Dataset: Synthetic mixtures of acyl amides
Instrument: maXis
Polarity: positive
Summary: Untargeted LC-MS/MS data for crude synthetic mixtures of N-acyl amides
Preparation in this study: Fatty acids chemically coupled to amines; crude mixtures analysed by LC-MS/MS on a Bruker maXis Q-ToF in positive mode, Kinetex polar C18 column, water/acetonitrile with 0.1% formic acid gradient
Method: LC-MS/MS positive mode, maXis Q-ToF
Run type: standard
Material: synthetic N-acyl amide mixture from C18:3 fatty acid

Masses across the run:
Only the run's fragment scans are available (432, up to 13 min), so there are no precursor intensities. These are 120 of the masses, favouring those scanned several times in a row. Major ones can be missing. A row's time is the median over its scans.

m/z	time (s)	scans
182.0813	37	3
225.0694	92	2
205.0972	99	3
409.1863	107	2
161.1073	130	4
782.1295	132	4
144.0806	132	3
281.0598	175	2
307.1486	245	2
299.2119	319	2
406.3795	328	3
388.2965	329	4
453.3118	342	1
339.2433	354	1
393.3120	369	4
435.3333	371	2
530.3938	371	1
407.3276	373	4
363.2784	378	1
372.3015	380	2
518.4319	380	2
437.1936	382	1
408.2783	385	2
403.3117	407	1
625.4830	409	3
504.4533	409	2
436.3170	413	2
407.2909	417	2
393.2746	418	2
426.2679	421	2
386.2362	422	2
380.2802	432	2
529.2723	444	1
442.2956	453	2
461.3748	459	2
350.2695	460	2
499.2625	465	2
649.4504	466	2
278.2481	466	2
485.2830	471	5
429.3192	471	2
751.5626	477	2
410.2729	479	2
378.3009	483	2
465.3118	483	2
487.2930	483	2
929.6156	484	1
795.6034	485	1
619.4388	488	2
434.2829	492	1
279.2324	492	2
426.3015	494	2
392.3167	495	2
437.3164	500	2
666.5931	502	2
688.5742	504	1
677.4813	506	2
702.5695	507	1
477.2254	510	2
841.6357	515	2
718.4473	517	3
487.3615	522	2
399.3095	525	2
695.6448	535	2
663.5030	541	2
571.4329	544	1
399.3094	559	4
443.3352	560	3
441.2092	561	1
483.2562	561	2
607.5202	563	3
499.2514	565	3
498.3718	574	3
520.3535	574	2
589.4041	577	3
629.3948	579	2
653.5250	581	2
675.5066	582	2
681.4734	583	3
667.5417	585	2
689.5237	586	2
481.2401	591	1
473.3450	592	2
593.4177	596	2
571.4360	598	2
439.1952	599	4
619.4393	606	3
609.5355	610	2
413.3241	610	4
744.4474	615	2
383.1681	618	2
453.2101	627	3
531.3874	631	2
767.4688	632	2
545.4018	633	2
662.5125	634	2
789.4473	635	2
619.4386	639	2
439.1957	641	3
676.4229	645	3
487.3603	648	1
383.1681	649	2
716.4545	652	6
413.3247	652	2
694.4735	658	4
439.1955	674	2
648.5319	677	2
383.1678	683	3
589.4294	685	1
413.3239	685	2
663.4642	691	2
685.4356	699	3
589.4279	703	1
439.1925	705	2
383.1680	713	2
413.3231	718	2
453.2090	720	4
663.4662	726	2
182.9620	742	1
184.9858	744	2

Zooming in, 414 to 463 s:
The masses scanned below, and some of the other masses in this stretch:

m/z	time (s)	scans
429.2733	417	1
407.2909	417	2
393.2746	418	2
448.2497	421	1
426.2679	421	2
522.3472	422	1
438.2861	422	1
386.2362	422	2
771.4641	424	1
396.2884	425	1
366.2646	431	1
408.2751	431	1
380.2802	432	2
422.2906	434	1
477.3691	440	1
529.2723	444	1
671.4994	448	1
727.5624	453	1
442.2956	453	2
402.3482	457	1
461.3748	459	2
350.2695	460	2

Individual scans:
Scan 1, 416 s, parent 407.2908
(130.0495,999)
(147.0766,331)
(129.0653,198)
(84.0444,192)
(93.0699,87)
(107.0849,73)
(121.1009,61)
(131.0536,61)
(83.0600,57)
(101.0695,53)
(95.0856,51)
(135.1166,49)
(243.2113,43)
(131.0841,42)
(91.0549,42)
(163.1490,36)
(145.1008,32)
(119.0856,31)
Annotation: Lipid FA 18:3 amide of glutamine (C23H38N2O4, [M+H]+), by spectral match.
Peaks: 83.0600 C4H7N2+; 84.0444 C4H6NO+; 91.0549 C7H7+; 93.0699 C7H9+; 95.0856 C7H11+; 107.0849 C8H11+; 119.0856 C9H11+; 121.1009 C9H13+; 129.0653 C5H9N2O2+; 130.0495 C5H8NO3+; 135.1166 C10H15+; 145.1008 C11H13+; 147.0766 C5H11N2O3+; 243.2113 C18H27+

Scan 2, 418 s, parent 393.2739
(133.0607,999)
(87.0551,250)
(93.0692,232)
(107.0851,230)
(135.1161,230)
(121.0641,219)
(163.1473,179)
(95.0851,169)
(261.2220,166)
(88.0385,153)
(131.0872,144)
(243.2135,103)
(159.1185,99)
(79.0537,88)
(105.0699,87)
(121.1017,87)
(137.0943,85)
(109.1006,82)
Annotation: Ion C22H37N2O4+, likely [M+H]+ of C22H36N2O4; structure open. Estimated probability 0.95.
Peaks: 79.0537 C6H7+; 87.0551 C3H7N2O+; 88.0385 C3H6NO2+; 93.0692 C7H9+; 95.0851 C7H11+; 105.0699 C8H9+; 107.0851 C8H11+; 109.1006 C8H13+; 121.0641 C8H9O+; 121.1017 C9H13+; 133.0607 C4H9N2O3+; 135.1161 C10H15+; 163.1473 C12H19+

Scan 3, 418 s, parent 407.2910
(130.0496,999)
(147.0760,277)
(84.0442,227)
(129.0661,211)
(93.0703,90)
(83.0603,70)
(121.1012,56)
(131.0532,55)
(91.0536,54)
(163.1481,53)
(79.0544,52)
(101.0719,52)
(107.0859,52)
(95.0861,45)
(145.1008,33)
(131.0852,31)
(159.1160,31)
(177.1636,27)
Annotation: C23H38N2O4, seen as [M+H]+: FA 18:3 amide of glutamine. Double-bond position and branching are not determined.
Peaks: 79.0544 C6H7+; 83.0603 C4H7N2+; 84.0442 C4H6NO+; 91.0536 C7H7+; 93.0703 C7H9+; 95.0861 C7H11+; 107.0859 C8H11+; 121.1012 C9H13+; 129.0661 C5H9N2O2+; 130.0496 C5H8NO3+; 131.0852 C10H11+; 145.1008 C11H13+; 147.0760 C5H11N2O3+; 159.1160 C12H15+; 163.1481 C12H19+; 177.1636 C13H21+

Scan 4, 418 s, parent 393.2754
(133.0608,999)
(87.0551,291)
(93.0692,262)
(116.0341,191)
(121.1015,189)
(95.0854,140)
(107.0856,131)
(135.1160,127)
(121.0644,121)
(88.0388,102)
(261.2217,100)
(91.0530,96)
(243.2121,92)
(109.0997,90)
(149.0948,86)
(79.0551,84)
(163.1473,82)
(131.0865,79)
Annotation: Ion C22H37N2O4+, likely [M+H]+ of C22H36N2O4; structure open. Estimated probability 0.96.
Peaks: 87.0551 C3H7N2O+; 88.0388 C3H6NO2+; 93.0692 C7H9+; 95.0854 C7H11+; 107.0856 C8H11+; 116.0341 C4H6NO3+; 121.0644 C8H9O+; 121.1015 C9H13+; 133.0608 C4H9N2O3+; 135.1160 C10H15+; 163.1473 C12H19+; 261.2217 C18H29O+

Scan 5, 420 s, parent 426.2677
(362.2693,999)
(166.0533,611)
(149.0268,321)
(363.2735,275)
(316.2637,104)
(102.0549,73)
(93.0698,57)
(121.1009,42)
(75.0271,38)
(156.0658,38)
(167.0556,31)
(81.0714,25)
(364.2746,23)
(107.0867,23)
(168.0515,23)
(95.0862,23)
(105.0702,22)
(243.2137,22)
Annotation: Ion C23H40NO4S+, likely [M+H]+ of C23H39NO4S; structure open. Estimated probability 0.99.
Peaks: 93.0698 C7H9+; 102.0549 C4H8NO2+; 121.1009 C9H13+; 149.0268 C5H9O3S+; 166.0533 C5H12NO3S+; 316.2637 C21H34NO+; 362.2693 C22H36NO3+ (loss of CH4OS)

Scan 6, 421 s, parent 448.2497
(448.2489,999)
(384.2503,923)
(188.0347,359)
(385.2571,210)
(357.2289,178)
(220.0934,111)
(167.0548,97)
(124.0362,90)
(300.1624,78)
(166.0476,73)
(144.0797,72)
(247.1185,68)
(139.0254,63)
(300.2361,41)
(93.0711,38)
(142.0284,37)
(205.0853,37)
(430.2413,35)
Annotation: Appears at about the same time as scan 5, and together they fit one molecule, C23H39NO4S, as [M+H]+ there and [M+Na]+ here. The ion is then C23H39NNaO4S+.
Peaks: 124.0362 C4H7NNaO2+; 144.0797 C10H10N+; 166.0476 C6H9NNaO3+; 205.0853 C12H13O3+; 220.0934 C10H15NNaO3+; 300.1624 C15H26NO3S+; 300.2361 C17H34NOS+; 384.2503 C22H35NNaO3+ (loss of CH4OS); 385.2571 C22H36NNaO3+•; 448.2489 C23H39NNaO4S+ (precursor)

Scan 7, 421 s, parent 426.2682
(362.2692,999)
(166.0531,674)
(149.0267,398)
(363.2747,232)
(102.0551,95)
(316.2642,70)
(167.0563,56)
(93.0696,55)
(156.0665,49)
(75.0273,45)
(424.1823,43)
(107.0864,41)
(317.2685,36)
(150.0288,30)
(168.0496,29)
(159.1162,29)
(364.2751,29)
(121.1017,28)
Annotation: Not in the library, but it fragments like FA 18:3 amide of methionine offset by +15.9949 = +O. Formula C23H39NO4S, [M+H]+. Treat the relationship as a lead only.
Peaks: 93.0696 C7H9+; 102.0551 C4H8NO2+; 121.1017 C9H13+; 149.0267 C5H9O3S+; 159.1162 C12H15+; 166.0531 C5H12NO3S+; 316.2642 C21H34NO+; 362.2692 C22H36NO3+ (loss of CH4OS)

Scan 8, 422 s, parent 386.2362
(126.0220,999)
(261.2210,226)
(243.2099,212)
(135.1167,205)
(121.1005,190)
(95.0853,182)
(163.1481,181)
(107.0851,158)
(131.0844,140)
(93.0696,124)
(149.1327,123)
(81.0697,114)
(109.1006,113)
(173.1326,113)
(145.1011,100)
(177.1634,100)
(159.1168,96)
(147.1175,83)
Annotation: Ion formula C20H36NO4S+; adduct and structure open. Estimated probability 1.00.
Peaks: 81.0697 C6H9+; 93.0696 C7H9+; 95.0853 C7H11+; 107.0851 C8H11+; 109.1006 C8H13+; 121.1005 C9H13+; 126.0220 C2H8NO3S+; 131.0844 C10H11+; 135.1167 C10H15+; 145.1011 C11H13+; 147.1175 C11H15+; 149.1327 C11H17+; 159.1168 C12H15+; 163.1481 C12H19+; 173.1326 C13H17+; 177.1634 C13H21+; 243.2099 C18H27+; 261.2210 C18H29O+

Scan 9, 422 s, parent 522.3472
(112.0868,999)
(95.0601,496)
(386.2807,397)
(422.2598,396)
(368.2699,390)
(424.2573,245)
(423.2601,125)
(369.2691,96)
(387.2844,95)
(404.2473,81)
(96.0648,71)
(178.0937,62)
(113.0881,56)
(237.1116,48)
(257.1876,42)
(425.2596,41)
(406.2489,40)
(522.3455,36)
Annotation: Low-mass fragments fit 112.0868 C5H10N3+, 95.0601 C5H7N2+.

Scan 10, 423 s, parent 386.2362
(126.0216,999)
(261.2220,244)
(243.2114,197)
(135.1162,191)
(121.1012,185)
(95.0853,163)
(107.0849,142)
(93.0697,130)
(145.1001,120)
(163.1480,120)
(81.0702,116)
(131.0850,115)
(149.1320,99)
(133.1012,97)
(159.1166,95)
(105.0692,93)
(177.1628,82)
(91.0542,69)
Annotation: Ion formula C20H36NO4S+; adduct and structure open. Estimated probability 1.00.
Peaks: 81.0702 C6H9+; 91.0542 C7H7+; 93.0697 C7H9+; 95.0853 C7H11+; 105.0692 C8H9+; 107.0849 C8H11+; 121.1012 C9H13+; 126.0216 C2H8NO3S+; 131.0850 C10H11+; 133.1012 C10H13+; 135.1162 C10H15+; 145.1001 C11H13+; 149.1320 C11H17+; 159.1166 C12H15+; 163.1480 C12H19+; 177.1628 C13H21+

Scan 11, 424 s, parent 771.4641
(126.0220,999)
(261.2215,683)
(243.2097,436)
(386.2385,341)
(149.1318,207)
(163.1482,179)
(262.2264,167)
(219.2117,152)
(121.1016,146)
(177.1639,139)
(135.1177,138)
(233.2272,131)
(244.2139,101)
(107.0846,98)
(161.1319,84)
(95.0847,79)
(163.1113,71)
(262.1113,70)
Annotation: Low-mass fragments fit 163.1482 C12H19+, 163.1113 C11H15O+, 161.1319 C12H17+, 149.1318 C11H17+, 121.1016 C9H13+.

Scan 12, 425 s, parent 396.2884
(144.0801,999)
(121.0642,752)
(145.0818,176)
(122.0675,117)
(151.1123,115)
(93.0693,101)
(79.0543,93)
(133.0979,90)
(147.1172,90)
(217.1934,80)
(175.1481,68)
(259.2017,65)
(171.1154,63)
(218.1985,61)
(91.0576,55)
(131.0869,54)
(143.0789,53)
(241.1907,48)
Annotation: Low-mass fragments fit 147.1172 C11H15+, 144.0801 C10H10N+, 93.0693 C7H9+, 79.0543 C6H7+. Tentative formulas, best first: C19H43NO5P+ 0.39. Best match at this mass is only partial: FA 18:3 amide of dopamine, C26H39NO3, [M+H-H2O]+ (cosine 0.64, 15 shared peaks).

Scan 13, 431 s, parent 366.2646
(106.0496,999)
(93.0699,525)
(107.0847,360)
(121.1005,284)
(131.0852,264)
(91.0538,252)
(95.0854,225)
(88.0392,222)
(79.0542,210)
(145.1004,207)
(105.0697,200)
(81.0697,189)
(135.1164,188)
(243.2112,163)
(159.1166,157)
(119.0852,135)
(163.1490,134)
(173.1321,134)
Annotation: C21H35NO4, seen as [M+H]+: FA 18:3 amide of serine.
Peaks: 79.0542 C6H7+; 81.0697 C6H9+; 88.0392 C3H6NO2+; 91.0538 C7H7+; 93.0699 C7H9+; 95.0854 C7H11+; 105.0697 C8H9+; 106.0496 C3H8NO3+; 107.0847 C8H11+; 119.0852 C9H11+; 121.1005 C9H13+; 131.0852 C10H11+; 135.1164 C10H15+; 145.1004 C11H13+; 159.1166 C12H15+; 173.1321 C13H17+; 243.2112 C18H27+

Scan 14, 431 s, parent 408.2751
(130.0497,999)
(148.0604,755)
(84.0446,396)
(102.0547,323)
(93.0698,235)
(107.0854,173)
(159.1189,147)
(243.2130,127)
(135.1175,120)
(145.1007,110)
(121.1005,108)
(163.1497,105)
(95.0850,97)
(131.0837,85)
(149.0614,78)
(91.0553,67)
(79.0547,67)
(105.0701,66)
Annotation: Level 3: related to FA 20:3 amide of glutamic acid, with -C2H4 (-28.0313 Da). Likely C23H37NO5, observed as [M+H]+. Probably C2H4 fewer (chain two carbons shorter); the site is not known.
Peaks: 79.0547 C6H7+; 84.0446 C4H6NO+; 93.0698 C7H9+; 95.0850 C7H11+; 102.0547 C4H8NO2+; 105.0701 C8H9+; 107.0854 C8H11+; 121.1005 C9H13+; 130.0497 C5H8NO3+; 135.1175 C10H15+; 145.1007 C11H13+; 148.0604 C5H10NO4+

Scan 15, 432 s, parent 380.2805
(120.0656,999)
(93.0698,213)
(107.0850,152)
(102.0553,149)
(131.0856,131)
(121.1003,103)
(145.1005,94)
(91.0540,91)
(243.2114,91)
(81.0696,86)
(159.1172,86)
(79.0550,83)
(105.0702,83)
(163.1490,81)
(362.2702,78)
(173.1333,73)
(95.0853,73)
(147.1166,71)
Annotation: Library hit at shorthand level: FA 18:3 amide of threonine | C22H37NO4 | [M+H]+. The chain is known only by its carbons and double bonds.
Peaks: 79.0550 C6H7+; 81.0696 C6H9+; 91.0540 C7H7+; 93.0698 C7H9+; 95.0853 C7H11+; 102.0553 C4H8NO2+; 105.0702 C8H9+; 107.0850 C8H11+; 120.0656 C4H10NO3+; 121.1003 C9H13+; 131.0856 C10H11+; 145.1005 C11H13+; 147.1166 C11H15+; 159.1172 C12H15+

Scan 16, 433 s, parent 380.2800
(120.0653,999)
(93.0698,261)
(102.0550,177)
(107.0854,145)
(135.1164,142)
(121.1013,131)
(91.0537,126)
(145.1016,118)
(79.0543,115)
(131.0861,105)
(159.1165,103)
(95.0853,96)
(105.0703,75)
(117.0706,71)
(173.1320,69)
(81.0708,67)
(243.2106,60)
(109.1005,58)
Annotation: FA 18:3 amide of threonine, C22H37NO4, [M+H]+ (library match). The chain is known only by its carbons and double bonds.
Peaks: 79.0543 C6H7+; 91.0537 C7H7+; 93.0698 C7H9+; 95.0853 C7H11+; 102.0550 C4H8NO2+; 105.0703 C8H9+; 107.0854 C8H11+; 109.1005 C8H13+; 117.0706 C9H9+; 120.0653 C4H10NO3+; 121.1013 C9H13+; 131.0861 C10H11+; 135.1164 C10H15+; 145.1016 C11H13+; 159.1165 C12H15+; 173.1320 C13H17+; 243.2106 C18H27+

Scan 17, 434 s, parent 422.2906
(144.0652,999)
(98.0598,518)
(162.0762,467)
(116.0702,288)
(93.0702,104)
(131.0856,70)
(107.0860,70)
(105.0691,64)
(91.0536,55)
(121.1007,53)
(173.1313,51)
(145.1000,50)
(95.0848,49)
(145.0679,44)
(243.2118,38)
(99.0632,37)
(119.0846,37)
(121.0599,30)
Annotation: Ion C24H40NO5+, likely [M+H]+ of C24H39NO5; structure open. Estimated probability 0.97.
Peaks: 91.0536 C7H7+; 93.0702 C7H9+; 95.0848 C7H11+; 98.0598 C5H8NO+; 105.0691 C8H9+; 107.0860 C8H11+; 116.0702 C5H10NO2+; 121.1007 C9H13+; 131.0856 C10H11+; 144.0652 C6H10NO3+; 145.1000 C11H13+; 162.0762 C6H12NO4+; 173.1313 C13H17+

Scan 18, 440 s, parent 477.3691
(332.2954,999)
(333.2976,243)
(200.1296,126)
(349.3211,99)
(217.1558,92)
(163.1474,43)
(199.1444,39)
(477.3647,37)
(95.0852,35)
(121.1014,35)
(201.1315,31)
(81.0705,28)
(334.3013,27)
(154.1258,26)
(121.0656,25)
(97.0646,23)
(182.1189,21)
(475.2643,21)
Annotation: Ion C28H49N2O4+, likely [M+H]+ of C28H48N2O4; structure open. Estimated probability 0.71.
Peaks: 163.1474 C12H19+; 200.1296 C13H16N2+•; 332.2954 C22H38NO+; 349.3211 C22H41N2O+; 477.3647 C28H49N2O4+ (precursor)

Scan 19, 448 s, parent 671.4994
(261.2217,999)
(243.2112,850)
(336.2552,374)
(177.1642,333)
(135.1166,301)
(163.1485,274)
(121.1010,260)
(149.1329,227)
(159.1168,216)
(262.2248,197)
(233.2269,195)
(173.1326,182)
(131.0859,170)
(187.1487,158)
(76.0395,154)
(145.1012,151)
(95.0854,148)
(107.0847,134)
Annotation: Tentative composition C40H67N2O6+. Estimated probability 0.57.
Peaks: 76.0395 C2H6NO2+; 95.0854 C7H11+; 107.0847 C8H11+; 121.1010 C9H13+; 131.0859 C10H11+; 135.1166 C10H15+; 145.1012 C11H13+; 149.1329 C11H17+; 159.1168 C12H15+; 163.1485 C12H19+; 173.1326 C13H17+; 177.1642 C13H21+; 187.1487 C14H19+; 233.2269 C17H29+; 243.2112 C18H27+; 261.2217 C18H29O+; 336.2552 C23H32N2+•

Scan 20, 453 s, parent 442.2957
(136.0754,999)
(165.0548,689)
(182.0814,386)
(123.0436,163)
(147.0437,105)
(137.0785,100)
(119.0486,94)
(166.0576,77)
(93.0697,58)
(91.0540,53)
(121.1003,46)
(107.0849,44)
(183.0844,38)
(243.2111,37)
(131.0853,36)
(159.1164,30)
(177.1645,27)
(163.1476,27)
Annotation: Tentatively the lipid FA 18:3 amide of tyrosine (C27H39NO4, [M+H]+). Estimated probability 0.69.
Peaks: 91.0540 C7H7+; 93.0697 C7H9+; 107.0849 C8H11+; 119.0486 C8H7O+; 121.1003 C9H13+; 136.0754 C8H10NO+; 147.0437 C9H7O2+; 165.0548 C9H9O3+; 182.0814 C9H12NO3+

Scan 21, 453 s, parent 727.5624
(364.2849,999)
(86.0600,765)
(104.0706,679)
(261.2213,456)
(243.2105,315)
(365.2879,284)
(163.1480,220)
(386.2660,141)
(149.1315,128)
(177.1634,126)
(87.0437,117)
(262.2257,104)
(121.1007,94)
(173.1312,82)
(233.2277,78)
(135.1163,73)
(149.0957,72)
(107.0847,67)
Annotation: Tentative composition C44H75N2O6+. Estimated probability 0.81.
Peaks: 86.0600 C4H8NO+; 87.0437 C4H7O2+; 104.0706 C4H10NO2+; 107.0847 C8H11+; 121.1007 C9H13+; 135.1163 C10H15+; 149.0957 C10H13O+; 149.1315 C11H17+; 163.1480 C12H19+; 177.1634 C13H21+; 243.2105 C18H27+; 261.2213 C18H29O+; 364.2849 C22H38NO3+

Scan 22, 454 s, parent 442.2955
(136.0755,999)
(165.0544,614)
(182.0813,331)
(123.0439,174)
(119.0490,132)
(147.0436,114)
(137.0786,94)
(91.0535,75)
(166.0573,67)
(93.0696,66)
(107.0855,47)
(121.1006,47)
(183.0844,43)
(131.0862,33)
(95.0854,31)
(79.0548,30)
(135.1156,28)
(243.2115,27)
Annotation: Tentatively the lipid FA 18:3 amide of tyrosine (C27H39NO4, [M+H]+). Estimated probability 0.69.
Peaks: 91.0535 C7H7+; 93.0696 C7H9+; 107.0855 C8H11+; 119.0490 C8H7O+; 121.1006 C9H13+; 136.0755 C8H10NO+; 147.0436 C9H7O2+; 165.0544 C9H9O3+; 182.0813 C9H12NO3+

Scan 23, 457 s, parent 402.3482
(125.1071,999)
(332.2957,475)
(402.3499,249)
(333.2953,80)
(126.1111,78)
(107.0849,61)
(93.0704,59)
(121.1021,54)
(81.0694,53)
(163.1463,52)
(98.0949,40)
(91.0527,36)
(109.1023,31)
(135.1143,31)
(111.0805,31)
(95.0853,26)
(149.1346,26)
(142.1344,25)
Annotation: Low-mass fragments fit 125.1071 C7H13N2+, 107.0849 C8H11+, 81.0694 C6H9+.

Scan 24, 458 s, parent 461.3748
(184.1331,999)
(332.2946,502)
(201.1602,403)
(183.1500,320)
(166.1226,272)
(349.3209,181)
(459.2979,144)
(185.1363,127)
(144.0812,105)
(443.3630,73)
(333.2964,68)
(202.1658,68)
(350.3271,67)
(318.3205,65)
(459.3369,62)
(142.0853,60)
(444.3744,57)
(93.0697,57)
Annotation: Tentative formulas, best first: C28H49N2O3+ 0.89. If right, neutral C28H48N2O3, [M+H]+. Assuming C28H49N2O3+: fragment formulas: 443.3630 C28H47N2O2+, 349.3209 C22H41N2O+, 332.2946 C22H38NO+, 201.1602 C10H21N2O2+, 184.1331 C10H18NO2+, 166.1226 C10H16NO+, 144.0812 C10H10N+, 142.0853 C7H12NO2+, 93.0697 C7H9+.

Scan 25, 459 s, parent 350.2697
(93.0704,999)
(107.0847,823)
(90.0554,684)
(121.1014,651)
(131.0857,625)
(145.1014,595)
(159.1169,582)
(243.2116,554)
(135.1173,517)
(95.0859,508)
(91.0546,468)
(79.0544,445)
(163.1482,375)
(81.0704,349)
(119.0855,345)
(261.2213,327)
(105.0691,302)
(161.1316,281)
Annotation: Tentatively the lipid FA 18:3 amide of alanine (C21H35NO3, [M+H]+). Estimated probability 0.67.
Peaks: 79.0544 C6H7+; 81.0704 C6H9+; 90.0554 C3H8NO2+; 91.0546 C7H7+; 93.0704 C7H9+; 95.0859 C7H11+; 105.0691 C8H9+; 107.0847 C8H11+; 119.0855 C9H11+; 121.1014 C9H13+; 131.0857 C10H11+; 135.1173 C10H15+; 145.1014 C11H13+; 159.1169 C12H15+; 161.1316 C12H17+; 163.1482 C12H19+; 261.2213 C18H29O+ (loss of C3H7NO2)

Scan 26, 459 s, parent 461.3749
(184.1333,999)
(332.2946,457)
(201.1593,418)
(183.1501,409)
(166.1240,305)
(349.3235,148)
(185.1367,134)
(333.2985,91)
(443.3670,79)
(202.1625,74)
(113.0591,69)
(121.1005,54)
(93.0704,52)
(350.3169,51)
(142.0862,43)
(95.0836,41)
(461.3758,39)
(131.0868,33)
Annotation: Tentative formulas, best first: C28H49N2O3+ 0.80. If right, neutral C28H48N2O3, [M+H]+. Assuming C28H49N2O3+: fragments: 332.2946 C22H38NO+, 201.1593 C10H21N2O2+, 184.1333 C10H18NO2+, 142.0862 C7H12NO2+, 121.1005 C9H13+, 113.0591 C6H9O2+, 93.0704 C7H9+.

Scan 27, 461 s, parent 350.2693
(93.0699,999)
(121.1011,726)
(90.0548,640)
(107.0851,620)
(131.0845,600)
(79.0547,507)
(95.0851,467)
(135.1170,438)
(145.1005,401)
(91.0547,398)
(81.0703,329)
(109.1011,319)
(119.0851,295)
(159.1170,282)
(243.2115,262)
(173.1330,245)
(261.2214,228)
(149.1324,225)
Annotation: Tentatively the lipid FA 18:3 amide of alanine (C21H35NO3, [M+H]+). Estimated probability 0.69.
Peaks: 79.0547 C6H7+; 81.0703 C6H9+; 90.0548 C3H8NO2+; 91.0547 C7H7+; 93.0699 C7H9+; 95.0851 C7H11+; 107.0851 C8H11+; 109.1011 C8H13+; 119.0851 C9H11+; 121.1011 C9H13+; 131.0845 C10H11+; 135.1170 C10H15+; 145.1005 C11H13+; 149.1324 C11H17+; 159.1170 C12H15+; 173.1330 C13H17+; 261.2214 C18H29O+ (loss of C3H7NO2)

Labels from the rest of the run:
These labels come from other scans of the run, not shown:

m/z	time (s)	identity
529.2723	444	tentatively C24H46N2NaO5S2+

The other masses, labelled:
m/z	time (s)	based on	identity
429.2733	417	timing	probably [M+Na]+ of the molecule that gives 407.2909 (putatively FA 18:3 amide of glutamine)
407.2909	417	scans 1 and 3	putatively FA 18:3 amide of glutamine, C23H38N2O4 [M+H]+
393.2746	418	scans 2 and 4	probably C22H36N2O4 [M+H]+
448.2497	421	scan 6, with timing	probably [M+Na]+ of the molecule that gives 426.2679 (C23H39NO4S)
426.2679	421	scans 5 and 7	probably C23H39NO4S [M+H]+
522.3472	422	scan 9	no label
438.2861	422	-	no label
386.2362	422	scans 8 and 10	C20H36NO4S+
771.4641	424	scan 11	no label
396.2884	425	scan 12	no label
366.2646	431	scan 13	putatively FA 18:3 amide of serine, C21H35NO4 [M+H]+
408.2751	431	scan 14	probably C23H37NO5 [M+H]+
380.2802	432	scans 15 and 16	putatively FA 18:3 amide of threonine, C22H37NO4 [M+H]+
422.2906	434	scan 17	probably C24H39NO5 [M+H]+
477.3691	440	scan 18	probably C28H48N2O4 [M+H]+
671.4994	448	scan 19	tentatively C40H67N2O6+
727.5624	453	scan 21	tentatively C44H75N2O6+
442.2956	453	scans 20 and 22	tentatively FA 18:3 amide of tyrosine, C27H39NO4 [M+H]+
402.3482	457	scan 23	no label
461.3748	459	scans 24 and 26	no label
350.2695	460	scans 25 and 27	tentatively FA 18:3 amide of alanine, C21H35NO3 [M+H]+

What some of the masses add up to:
- At 417 s, 2 masses probably come from one molecule, putatively FA 18:3 amide of glutamine (C23H38N2O4): 407.2909 [M+H]+ and 429.2733 [M+Na]+.
- At 421 s, 2 masses probably come from one molecule, C23H39NO4S: 426.2679 [M+H]+ and 448.2497 [M+Na]+.